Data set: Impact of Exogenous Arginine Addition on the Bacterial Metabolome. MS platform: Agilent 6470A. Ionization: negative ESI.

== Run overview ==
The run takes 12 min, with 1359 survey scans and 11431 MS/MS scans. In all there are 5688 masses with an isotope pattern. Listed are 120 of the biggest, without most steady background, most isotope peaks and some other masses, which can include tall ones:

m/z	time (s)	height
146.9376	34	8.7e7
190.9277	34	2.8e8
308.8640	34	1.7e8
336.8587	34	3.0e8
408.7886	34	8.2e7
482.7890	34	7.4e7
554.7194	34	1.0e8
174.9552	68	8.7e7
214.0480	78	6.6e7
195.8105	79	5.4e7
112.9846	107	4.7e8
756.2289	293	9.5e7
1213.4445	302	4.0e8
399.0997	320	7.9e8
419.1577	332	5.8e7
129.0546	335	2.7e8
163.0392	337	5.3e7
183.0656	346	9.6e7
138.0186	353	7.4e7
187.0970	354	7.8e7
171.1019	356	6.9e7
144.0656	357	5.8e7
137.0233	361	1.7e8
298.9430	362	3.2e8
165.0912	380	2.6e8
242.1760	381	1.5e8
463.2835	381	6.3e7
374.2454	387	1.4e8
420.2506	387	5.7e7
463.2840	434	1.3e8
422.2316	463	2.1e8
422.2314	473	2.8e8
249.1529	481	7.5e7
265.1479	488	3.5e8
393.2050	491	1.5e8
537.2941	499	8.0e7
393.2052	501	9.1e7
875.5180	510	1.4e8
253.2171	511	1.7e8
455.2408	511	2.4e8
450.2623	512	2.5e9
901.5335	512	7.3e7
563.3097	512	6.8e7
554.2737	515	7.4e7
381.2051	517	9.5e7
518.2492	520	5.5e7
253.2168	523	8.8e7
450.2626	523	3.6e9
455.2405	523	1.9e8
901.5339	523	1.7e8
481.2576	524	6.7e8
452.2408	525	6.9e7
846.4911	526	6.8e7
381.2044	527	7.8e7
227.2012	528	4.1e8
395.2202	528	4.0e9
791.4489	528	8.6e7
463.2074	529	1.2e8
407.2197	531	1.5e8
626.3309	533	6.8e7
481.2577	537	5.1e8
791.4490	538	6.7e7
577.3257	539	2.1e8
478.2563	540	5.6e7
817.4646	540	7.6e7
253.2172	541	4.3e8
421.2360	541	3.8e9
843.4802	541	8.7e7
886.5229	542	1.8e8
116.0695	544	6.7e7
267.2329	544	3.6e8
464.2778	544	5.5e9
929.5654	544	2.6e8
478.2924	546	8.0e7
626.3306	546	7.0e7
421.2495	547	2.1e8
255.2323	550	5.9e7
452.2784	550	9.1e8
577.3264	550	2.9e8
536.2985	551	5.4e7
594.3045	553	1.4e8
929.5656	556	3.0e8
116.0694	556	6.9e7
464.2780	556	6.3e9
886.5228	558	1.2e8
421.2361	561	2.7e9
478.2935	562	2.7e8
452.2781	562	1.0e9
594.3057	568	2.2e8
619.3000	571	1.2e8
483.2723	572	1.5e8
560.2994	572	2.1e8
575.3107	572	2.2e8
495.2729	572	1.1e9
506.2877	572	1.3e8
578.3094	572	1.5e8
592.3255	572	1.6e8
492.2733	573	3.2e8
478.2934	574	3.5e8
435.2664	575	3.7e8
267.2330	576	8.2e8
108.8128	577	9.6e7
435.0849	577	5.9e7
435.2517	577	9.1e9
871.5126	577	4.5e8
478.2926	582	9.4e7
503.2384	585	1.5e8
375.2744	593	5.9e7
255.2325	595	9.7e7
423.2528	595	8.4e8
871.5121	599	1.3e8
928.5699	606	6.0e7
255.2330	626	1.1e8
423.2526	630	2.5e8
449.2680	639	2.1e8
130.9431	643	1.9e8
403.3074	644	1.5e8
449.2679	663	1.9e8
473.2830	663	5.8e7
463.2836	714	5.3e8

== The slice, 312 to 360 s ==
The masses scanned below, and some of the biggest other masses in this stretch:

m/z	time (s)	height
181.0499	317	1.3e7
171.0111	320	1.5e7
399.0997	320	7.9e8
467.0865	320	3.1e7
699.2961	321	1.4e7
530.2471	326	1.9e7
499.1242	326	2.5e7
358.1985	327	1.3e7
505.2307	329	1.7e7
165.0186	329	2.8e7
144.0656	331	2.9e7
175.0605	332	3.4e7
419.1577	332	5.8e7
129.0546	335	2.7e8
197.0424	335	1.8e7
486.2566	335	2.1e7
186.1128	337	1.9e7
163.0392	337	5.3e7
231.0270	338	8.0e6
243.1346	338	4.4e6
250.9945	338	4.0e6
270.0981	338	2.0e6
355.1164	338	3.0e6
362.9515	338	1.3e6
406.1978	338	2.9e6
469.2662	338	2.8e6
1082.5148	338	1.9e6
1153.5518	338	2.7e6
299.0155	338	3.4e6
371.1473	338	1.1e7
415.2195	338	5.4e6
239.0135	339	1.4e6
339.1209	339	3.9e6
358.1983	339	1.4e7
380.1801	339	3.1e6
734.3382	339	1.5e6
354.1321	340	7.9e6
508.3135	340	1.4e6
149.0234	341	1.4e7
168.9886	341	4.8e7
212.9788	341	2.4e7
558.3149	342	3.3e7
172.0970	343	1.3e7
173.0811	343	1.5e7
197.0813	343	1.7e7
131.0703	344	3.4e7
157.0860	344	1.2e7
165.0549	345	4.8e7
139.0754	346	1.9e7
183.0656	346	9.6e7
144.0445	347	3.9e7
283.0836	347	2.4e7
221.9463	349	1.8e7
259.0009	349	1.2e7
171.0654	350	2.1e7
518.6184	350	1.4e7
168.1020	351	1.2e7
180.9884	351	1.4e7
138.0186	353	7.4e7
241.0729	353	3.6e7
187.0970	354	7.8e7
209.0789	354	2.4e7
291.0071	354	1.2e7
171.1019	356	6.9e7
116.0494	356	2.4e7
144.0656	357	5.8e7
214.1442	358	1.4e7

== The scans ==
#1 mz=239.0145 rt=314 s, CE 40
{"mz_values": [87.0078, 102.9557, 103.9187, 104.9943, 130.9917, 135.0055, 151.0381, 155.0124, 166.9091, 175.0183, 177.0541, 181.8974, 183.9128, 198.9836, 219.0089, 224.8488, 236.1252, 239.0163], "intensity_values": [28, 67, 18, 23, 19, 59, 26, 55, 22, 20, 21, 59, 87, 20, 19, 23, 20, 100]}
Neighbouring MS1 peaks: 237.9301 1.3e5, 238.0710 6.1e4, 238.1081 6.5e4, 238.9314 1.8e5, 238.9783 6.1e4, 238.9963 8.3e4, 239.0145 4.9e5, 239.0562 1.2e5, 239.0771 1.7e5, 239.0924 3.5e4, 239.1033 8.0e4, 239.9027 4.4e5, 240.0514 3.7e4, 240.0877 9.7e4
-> Not annotated. The spectrum may be mixed.

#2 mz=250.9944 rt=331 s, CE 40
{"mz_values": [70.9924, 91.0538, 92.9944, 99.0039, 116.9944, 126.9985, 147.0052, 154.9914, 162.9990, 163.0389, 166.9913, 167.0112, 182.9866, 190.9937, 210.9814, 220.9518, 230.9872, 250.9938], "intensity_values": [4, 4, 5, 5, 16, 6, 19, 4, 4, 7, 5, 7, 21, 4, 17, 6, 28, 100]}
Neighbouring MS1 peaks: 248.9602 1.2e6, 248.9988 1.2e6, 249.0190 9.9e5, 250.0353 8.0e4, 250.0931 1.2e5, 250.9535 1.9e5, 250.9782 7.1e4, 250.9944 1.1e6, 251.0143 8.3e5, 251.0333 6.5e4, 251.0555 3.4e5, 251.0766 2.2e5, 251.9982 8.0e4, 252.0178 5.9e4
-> Best ion formula, uncertain: C7H2F7O2-. The spectrum may be mixed.

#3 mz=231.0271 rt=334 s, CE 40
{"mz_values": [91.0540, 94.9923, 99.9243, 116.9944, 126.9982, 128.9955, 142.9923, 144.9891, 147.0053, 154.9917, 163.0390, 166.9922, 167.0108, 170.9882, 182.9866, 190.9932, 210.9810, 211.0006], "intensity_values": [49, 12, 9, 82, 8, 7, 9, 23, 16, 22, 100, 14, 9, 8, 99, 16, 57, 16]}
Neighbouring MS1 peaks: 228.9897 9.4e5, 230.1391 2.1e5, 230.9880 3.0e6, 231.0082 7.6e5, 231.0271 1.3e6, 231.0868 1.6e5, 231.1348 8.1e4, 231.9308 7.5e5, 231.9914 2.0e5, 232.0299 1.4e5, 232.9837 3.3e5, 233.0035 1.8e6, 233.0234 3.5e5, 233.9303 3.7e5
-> Composition C10H8NaO5-; not identified further. Another ion of the same compound would help confirm this.

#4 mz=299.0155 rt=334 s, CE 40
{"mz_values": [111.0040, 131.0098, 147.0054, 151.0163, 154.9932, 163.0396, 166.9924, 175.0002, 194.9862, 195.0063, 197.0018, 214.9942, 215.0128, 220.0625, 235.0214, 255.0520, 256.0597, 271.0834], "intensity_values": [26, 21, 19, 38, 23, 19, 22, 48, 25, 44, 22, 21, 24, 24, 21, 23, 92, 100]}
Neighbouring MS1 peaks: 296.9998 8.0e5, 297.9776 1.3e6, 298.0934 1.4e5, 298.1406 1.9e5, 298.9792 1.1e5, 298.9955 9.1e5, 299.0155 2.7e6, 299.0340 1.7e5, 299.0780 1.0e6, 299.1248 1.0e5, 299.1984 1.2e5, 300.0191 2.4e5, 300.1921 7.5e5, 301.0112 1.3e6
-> Composition C8H6F7O4-; not identified further. This scan alone may not settle the call.

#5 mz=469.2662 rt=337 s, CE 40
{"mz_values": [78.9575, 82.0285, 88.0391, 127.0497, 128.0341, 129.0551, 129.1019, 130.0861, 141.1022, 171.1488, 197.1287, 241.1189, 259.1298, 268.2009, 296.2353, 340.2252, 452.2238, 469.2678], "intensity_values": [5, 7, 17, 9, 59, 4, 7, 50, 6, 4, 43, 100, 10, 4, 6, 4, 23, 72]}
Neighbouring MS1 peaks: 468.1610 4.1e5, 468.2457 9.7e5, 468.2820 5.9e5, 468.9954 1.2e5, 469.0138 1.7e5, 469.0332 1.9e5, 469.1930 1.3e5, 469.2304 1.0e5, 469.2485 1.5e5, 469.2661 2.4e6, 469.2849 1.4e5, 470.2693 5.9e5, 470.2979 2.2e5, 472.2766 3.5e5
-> Tentative formulas, best first: C22H37N4O7-, score 0.19.

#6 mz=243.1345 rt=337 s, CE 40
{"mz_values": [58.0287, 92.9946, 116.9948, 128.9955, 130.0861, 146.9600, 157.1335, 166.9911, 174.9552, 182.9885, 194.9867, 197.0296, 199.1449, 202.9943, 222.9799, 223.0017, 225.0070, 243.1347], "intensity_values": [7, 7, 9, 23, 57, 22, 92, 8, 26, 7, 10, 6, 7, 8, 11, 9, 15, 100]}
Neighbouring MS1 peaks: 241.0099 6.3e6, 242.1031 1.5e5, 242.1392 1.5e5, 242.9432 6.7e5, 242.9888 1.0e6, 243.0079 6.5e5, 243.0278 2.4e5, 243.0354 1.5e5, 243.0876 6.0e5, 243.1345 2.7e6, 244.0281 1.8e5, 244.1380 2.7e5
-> Likely formula C11H20N2O4 ([M-H]-, ion C11H19N2O4-). Likely class: Carboxylic acids and derivatives. The spectrum may be mixed.
Candidates for C11H20N2O4 [M-H]-, with the chance of each:
9% hydroxyprolyl-l-leucine, CC(C)CC(NC(=O)C1CC(O)CN1)C(=O)O
7% 2-(2-acetamidopropanoylamino)hexanoic acid, CCCCC(NC(=O)C(C)NC(C)=O)C(=O)O
7% Hydroxyprolyl-Isoleucine, CCC(C)C(NC(=O)C1CC(O)CN1)C(=O)O
3% 2-[[(2S)-2-acetamidopropanoyl]amino]-3-methylpentanoic acid, CCC(C)C(NC(=O)C(C)NC(C)=O)C(=O)O (in silico)
74% other

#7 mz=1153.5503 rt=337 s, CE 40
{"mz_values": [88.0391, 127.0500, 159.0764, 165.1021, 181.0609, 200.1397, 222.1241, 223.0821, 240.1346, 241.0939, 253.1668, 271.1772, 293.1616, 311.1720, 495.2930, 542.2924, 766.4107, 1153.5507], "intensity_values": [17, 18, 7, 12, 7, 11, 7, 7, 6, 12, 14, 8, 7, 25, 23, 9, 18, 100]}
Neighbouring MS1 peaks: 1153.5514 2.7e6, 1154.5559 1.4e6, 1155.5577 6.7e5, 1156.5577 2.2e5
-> Unassigned.

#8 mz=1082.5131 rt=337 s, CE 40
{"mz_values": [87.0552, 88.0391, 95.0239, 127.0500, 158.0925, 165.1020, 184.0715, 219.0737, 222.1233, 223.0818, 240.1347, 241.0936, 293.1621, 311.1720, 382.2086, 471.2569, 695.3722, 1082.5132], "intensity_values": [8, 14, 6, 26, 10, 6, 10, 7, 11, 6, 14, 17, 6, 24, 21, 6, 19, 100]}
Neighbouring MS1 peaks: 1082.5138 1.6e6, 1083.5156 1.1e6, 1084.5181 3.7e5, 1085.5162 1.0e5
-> Not annotated.

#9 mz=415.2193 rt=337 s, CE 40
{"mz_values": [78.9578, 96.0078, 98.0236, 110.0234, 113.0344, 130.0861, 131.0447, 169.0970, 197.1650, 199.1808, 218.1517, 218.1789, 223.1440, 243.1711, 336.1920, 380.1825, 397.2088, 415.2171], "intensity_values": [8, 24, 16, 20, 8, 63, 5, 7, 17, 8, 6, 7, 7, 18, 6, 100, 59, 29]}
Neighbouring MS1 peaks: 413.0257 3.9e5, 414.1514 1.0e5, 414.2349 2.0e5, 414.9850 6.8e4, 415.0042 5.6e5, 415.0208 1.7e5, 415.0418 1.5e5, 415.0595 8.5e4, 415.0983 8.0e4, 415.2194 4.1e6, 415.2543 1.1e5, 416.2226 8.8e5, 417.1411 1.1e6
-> Likely formula C18H32N4O7 ([M-H]-, ion C18H31N4O7-). Likely class: Polypeptides.

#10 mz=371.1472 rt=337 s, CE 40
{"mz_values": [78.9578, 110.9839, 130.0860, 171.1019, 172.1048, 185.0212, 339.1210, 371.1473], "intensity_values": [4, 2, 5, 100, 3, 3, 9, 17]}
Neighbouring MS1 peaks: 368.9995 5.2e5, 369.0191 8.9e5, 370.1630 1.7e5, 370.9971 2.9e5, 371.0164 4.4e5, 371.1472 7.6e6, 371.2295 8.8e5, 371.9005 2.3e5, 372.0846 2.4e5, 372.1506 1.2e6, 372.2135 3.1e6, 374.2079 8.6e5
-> Best ion formula, uncertain: C14H28O9P-.

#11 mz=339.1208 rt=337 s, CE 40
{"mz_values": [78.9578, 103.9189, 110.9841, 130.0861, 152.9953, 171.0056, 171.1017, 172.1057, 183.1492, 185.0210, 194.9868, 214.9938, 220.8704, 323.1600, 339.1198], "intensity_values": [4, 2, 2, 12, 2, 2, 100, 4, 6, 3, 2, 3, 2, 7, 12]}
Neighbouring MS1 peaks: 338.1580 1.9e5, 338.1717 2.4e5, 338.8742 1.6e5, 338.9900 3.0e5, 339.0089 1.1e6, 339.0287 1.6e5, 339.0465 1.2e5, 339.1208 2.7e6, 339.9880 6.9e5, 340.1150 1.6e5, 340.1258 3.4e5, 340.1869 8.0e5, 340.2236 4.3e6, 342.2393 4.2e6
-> Best ion formula, uncertain: C13H24O8P-.

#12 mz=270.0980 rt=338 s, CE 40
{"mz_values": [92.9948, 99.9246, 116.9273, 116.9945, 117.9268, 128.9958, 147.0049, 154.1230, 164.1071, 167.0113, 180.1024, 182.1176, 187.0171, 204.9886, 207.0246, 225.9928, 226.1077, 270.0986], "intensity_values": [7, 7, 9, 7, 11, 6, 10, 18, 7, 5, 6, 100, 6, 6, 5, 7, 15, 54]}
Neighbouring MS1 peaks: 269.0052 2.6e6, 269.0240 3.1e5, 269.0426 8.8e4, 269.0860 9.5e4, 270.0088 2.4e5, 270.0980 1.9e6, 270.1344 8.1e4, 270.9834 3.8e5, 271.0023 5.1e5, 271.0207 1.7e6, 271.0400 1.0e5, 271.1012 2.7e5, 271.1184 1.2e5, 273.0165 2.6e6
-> Tentative formulas, best first: C12H16NO6-, score 0.89. Top candidate: [M-H]- of C12H17NO6. Neutral losses: CO2 to 226.1077.

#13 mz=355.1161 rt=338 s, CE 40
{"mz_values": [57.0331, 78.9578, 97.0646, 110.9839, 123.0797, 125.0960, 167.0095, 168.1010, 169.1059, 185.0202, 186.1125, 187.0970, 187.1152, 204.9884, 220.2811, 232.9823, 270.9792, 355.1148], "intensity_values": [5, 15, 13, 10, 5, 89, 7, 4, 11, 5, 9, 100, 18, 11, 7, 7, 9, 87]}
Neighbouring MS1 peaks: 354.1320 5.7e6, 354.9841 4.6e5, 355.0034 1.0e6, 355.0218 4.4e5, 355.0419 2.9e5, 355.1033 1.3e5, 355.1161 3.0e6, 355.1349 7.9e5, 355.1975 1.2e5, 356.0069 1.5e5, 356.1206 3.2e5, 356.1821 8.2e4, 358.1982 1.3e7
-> Likely formula C13H25O9P ([M-H]-, ion C13H24O9P-). Likely class: Glycerophospholipids.
Candidates for C13H25O9P [M-H]-, with the chance of each:
7% COP(=O)(O)OCC(O)COC(=O)CCCCCCCC(=O)O (in silico)
3% COP(=O)(O)OCC(CO)OC(=O)CCCCCCCC(=O)O (in silico)
90% other

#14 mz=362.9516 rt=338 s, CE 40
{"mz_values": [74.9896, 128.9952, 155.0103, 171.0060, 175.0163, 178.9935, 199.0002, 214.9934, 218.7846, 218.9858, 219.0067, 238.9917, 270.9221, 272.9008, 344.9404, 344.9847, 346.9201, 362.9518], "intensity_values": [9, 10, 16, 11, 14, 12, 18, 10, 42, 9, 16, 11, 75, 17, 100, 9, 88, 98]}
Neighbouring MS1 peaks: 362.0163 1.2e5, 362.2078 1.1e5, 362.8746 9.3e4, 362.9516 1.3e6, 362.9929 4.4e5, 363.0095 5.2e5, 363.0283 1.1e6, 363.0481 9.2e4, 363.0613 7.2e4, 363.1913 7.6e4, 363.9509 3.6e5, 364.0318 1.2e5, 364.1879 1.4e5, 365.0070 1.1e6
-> Tentative formulas, best first: C11H8ClN2O6S2-, score 0.09. Neutral losses: H2O to 344.9404. The spectrum may be mixed.

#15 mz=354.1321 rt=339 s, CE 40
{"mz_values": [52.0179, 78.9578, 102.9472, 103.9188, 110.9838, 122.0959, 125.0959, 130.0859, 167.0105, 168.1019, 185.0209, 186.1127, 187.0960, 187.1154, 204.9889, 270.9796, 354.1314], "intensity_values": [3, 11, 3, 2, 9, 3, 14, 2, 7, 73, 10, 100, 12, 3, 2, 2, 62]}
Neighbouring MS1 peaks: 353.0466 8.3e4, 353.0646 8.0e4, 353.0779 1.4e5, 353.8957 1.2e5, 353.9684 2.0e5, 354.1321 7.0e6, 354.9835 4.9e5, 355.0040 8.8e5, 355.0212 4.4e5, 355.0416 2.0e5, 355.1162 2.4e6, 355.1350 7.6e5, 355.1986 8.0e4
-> Likely formula C13H26NO8P ([M-H]-, ion C13H25NO8P-). Likely class: Glycerophospholipids.

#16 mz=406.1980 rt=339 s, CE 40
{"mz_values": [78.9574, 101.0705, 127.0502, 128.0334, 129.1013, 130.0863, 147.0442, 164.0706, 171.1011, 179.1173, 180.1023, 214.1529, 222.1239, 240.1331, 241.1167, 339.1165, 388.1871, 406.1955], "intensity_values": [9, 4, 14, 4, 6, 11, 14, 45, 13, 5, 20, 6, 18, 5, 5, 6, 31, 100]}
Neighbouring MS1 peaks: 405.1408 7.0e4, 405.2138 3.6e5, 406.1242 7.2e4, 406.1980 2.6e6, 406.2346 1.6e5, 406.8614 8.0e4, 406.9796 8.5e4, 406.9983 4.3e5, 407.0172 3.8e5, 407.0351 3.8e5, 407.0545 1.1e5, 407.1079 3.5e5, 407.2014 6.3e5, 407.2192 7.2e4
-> Tentatively Glu-Ile-Phe, CCC(C)C(NC(=O)C(N)CCC(=O)O)C(=O)NC(Cc1ccccc1)C(=O)O or a related isomer (C20H29N3O6, [M-H]-).

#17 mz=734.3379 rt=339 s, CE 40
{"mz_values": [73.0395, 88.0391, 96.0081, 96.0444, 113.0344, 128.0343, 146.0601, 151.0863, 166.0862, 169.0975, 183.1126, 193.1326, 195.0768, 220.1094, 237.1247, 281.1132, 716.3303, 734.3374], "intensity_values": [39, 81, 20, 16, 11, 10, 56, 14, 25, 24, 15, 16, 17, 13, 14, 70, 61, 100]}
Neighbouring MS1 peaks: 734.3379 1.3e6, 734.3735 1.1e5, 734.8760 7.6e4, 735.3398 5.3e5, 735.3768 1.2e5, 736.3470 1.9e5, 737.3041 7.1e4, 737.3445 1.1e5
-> Unknown.

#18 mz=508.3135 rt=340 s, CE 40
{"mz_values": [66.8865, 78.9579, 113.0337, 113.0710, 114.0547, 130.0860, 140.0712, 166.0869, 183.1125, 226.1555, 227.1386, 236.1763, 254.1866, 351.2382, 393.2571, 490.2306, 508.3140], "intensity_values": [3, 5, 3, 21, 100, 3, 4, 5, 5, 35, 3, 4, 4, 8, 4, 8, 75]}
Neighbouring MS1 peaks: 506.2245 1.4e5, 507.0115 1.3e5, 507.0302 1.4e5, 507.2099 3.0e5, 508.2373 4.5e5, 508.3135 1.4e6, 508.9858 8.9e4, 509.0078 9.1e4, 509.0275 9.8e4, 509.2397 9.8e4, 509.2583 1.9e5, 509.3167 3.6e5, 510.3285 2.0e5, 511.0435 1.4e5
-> Likely formula C25H43N5O6 ([M-H]-, ion C25H42N5O6-).

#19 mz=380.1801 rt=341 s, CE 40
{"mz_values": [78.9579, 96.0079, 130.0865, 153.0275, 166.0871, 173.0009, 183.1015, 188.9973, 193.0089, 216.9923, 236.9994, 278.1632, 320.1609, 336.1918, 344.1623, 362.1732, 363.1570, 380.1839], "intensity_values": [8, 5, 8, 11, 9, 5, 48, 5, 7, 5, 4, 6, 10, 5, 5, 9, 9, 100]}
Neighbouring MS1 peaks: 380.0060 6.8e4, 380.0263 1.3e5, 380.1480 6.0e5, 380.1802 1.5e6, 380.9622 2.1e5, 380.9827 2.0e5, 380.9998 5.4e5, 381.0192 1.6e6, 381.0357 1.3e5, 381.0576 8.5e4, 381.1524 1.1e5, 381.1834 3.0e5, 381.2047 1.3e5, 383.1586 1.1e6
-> Unknown.

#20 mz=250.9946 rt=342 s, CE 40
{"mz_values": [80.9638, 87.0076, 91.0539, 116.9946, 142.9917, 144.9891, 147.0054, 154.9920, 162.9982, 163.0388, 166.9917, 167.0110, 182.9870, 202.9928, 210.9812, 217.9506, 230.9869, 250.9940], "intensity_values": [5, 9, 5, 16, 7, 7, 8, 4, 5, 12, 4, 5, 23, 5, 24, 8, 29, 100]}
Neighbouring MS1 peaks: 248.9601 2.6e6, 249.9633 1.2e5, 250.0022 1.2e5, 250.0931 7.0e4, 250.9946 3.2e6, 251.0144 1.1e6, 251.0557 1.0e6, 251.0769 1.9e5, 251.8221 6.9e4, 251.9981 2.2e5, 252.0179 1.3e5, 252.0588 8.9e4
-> Best ion formula, uncertain: C7H2F7O2-.

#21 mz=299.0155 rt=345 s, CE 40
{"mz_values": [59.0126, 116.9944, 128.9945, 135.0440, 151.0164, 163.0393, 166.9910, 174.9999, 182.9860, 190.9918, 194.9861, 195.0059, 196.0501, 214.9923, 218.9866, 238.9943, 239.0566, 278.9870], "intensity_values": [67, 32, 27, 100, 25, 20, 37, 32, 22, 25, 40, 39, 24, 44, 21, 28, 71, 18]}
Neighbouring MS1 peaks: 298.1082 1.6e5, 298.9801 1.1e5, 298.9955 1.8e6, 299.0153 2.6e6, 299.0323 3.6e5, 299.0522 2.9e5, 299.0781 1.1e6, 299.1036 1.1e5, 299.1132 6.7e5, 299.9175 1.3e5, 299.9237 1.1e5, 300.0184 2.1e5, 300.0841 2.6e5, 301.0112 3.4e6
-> Composition C8H6F7O4-; not identified further. Another ion of the same compound would help confirm this. The spectrum may be mixed.

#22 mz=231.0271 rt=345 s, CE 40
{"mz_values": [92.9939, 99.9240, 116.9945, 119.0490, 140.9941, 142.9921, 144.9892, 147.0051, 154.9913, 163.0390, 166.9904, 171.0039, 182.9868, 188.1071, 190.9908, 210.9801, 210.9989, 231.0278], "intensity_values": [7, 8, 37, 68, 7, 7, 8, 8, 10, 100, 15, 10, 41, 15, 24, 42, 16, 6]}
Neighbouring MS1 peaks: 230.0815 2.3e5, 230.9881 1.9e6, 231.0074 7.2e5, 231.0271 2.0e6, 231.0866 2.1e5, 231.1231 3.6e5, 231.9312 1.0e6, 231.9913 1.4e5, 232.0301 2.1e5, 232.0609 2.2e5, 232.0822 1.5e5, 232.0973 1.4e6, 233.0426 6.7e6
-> Composition C10H8NaO5-; not identified further. Another ion of the same compound would help confirm this.

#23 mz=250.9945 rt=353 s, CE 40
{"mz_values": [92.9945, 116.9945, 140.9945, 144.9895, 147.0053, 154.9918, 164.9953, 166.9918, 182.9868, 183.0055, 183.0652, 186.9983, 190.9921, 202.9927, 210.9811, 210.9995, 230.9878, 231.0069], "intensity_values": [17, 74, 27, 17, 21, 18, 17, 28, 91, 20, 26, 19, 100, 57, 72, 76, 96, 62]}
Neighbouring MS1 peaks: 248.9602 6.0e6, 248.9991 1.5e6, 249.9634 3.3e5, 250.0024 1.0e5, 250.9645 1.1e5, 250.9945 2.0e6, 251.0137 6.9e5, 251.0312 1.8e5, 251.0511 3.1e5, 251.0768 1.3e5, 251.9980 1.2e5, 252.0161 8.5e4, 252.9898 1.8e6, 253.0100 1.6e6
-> Neutral losses: HF to 230.9878.

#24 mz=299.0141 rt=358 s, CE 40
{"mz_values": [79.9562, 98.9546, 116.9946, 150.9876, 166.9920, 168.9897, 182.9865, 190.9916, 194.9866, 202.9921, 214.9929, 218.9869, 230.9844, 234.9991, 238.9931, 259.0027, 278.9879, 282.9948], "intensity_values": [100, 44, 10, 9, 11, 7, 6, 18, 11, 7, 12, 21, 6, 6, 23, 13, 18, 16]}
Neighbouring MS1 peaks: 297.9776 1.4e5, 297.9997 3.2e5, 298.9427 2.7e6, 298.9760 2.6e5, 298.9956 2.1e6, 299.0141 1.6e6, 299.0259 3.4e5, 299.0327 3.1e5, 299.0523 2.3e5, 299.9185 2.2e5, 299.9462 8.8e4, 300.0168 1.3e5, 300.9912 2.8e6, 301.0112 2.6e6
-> Best ion formula, uncertain: C8H6F7O4-. Another ion of the same compound would help confirm this. The spectrum may be mixed.

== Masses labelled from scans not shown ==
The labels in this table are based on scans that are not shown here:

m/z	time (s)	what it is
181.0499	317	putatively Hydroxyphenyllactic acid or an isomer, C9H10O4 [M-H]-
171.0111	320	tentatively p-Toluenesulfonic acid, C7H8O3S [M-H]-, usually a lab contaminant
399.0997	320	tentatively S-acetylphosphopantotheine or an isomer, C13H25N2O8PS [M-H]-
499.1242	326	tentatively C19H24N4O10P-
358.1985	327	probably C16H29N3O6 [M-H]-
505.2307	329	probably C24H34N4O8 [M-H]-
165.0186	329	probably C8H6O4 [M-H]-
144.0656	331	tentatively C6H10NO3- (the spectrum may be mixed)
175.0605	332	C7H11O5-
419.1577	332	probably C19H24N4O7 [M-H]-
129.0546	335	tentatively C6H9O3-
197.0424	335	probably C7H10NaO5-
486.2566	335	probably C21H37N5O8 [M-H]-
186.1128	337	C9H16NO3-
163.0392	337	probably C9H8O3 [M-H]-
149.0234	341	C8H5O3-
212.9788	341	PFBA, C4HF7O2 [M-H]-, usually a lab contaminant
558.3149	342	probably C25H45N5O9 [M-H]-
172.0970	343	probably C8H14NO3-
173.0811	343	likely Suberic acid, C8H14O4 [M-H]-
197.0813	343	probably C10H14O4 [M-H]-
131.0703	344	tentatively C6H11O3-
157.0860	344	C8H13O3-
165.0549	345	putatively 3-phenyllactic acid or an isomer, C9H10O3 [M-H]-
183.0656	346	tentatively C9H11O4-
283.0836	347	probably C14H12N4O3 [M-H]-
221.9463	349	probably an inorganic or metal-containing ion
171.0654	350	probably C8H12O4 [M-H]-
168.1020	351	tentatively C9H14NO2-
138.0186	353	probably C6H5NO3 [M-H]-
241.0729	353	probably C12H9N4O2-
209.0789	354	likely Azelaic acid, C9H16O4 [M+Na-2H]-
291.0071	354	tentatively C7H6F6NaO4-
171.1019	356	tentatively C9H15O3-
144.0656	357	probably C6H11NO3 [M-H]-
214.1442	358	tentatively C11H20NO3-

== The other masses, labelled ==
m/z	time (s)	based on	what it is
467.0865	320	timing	probably [M-H+HCOONa]- of the molecule that gives 399.0997 (tentatively S-acetylphosphopantotheine or an isomer)
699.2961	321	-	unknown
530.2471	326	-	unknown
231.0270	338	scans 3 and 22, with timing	probably [M-H+HCOONa]- of the molecule that gives 163.0392 (C9H8O3)
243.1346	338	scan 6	probably C11H20N2O4 [M-H]- (the spectrum may be mixed)
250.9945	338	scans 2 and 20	tentatively C7H2F7O2- (the spectrum may be mixed)
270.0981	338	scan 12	unknown
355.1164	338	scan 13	probably C13H25O9P [M-H]-
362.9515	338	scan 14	unknown
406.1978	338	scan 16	tentatively Glu-Ile-Phe or an isomer, C20H29N3O6 [M-H]-
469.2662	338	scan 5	unknown
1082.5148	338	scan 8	unknown
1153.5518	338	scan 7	unknown
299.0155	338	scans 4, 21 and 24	probably C8H6F7O4-
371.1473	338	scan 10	tentatively C14H28O9P-
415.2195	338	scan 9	probably C18H32N4O7 [M-H]-
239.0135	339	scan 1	unknown
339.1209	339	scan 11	tentatively C13H24O8P-
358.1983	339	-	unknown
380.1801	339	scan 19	unknown
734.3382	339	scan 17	unknown
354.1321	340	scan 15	probably C13H26NO8P [M-H]-
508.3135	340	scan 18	probably C25H43N5O6 [M-H]-
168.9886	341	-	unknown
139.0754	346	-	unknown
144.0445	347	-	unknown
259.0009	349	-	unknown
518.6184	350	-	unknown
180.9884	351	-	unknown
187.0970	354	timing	probably [M-H]- of the molecule that gives 209.0789 (likely Azelaic acid)
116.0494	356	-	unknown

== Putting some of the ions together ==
- At 320 s, 2 masses probably come from one molecule, tentatively S-acetylphosphopantotheine or an isomer (C13H25N2O8PS): 399.0997 [M-H]- and 467.0865 [M-H+HCOONa]-.
- At 337 s, 2 masses probably come from one molecule, C9H8O3: 163.0392 [M-H]- and 231.0270 [M-H+HCOONa]-.
- At 354 s, 2 masses probably come from one molecule, likely Azelaic acid (C9H16O4): 209.0789 [M+Na-2H]- and 187.0970 [M-H]-.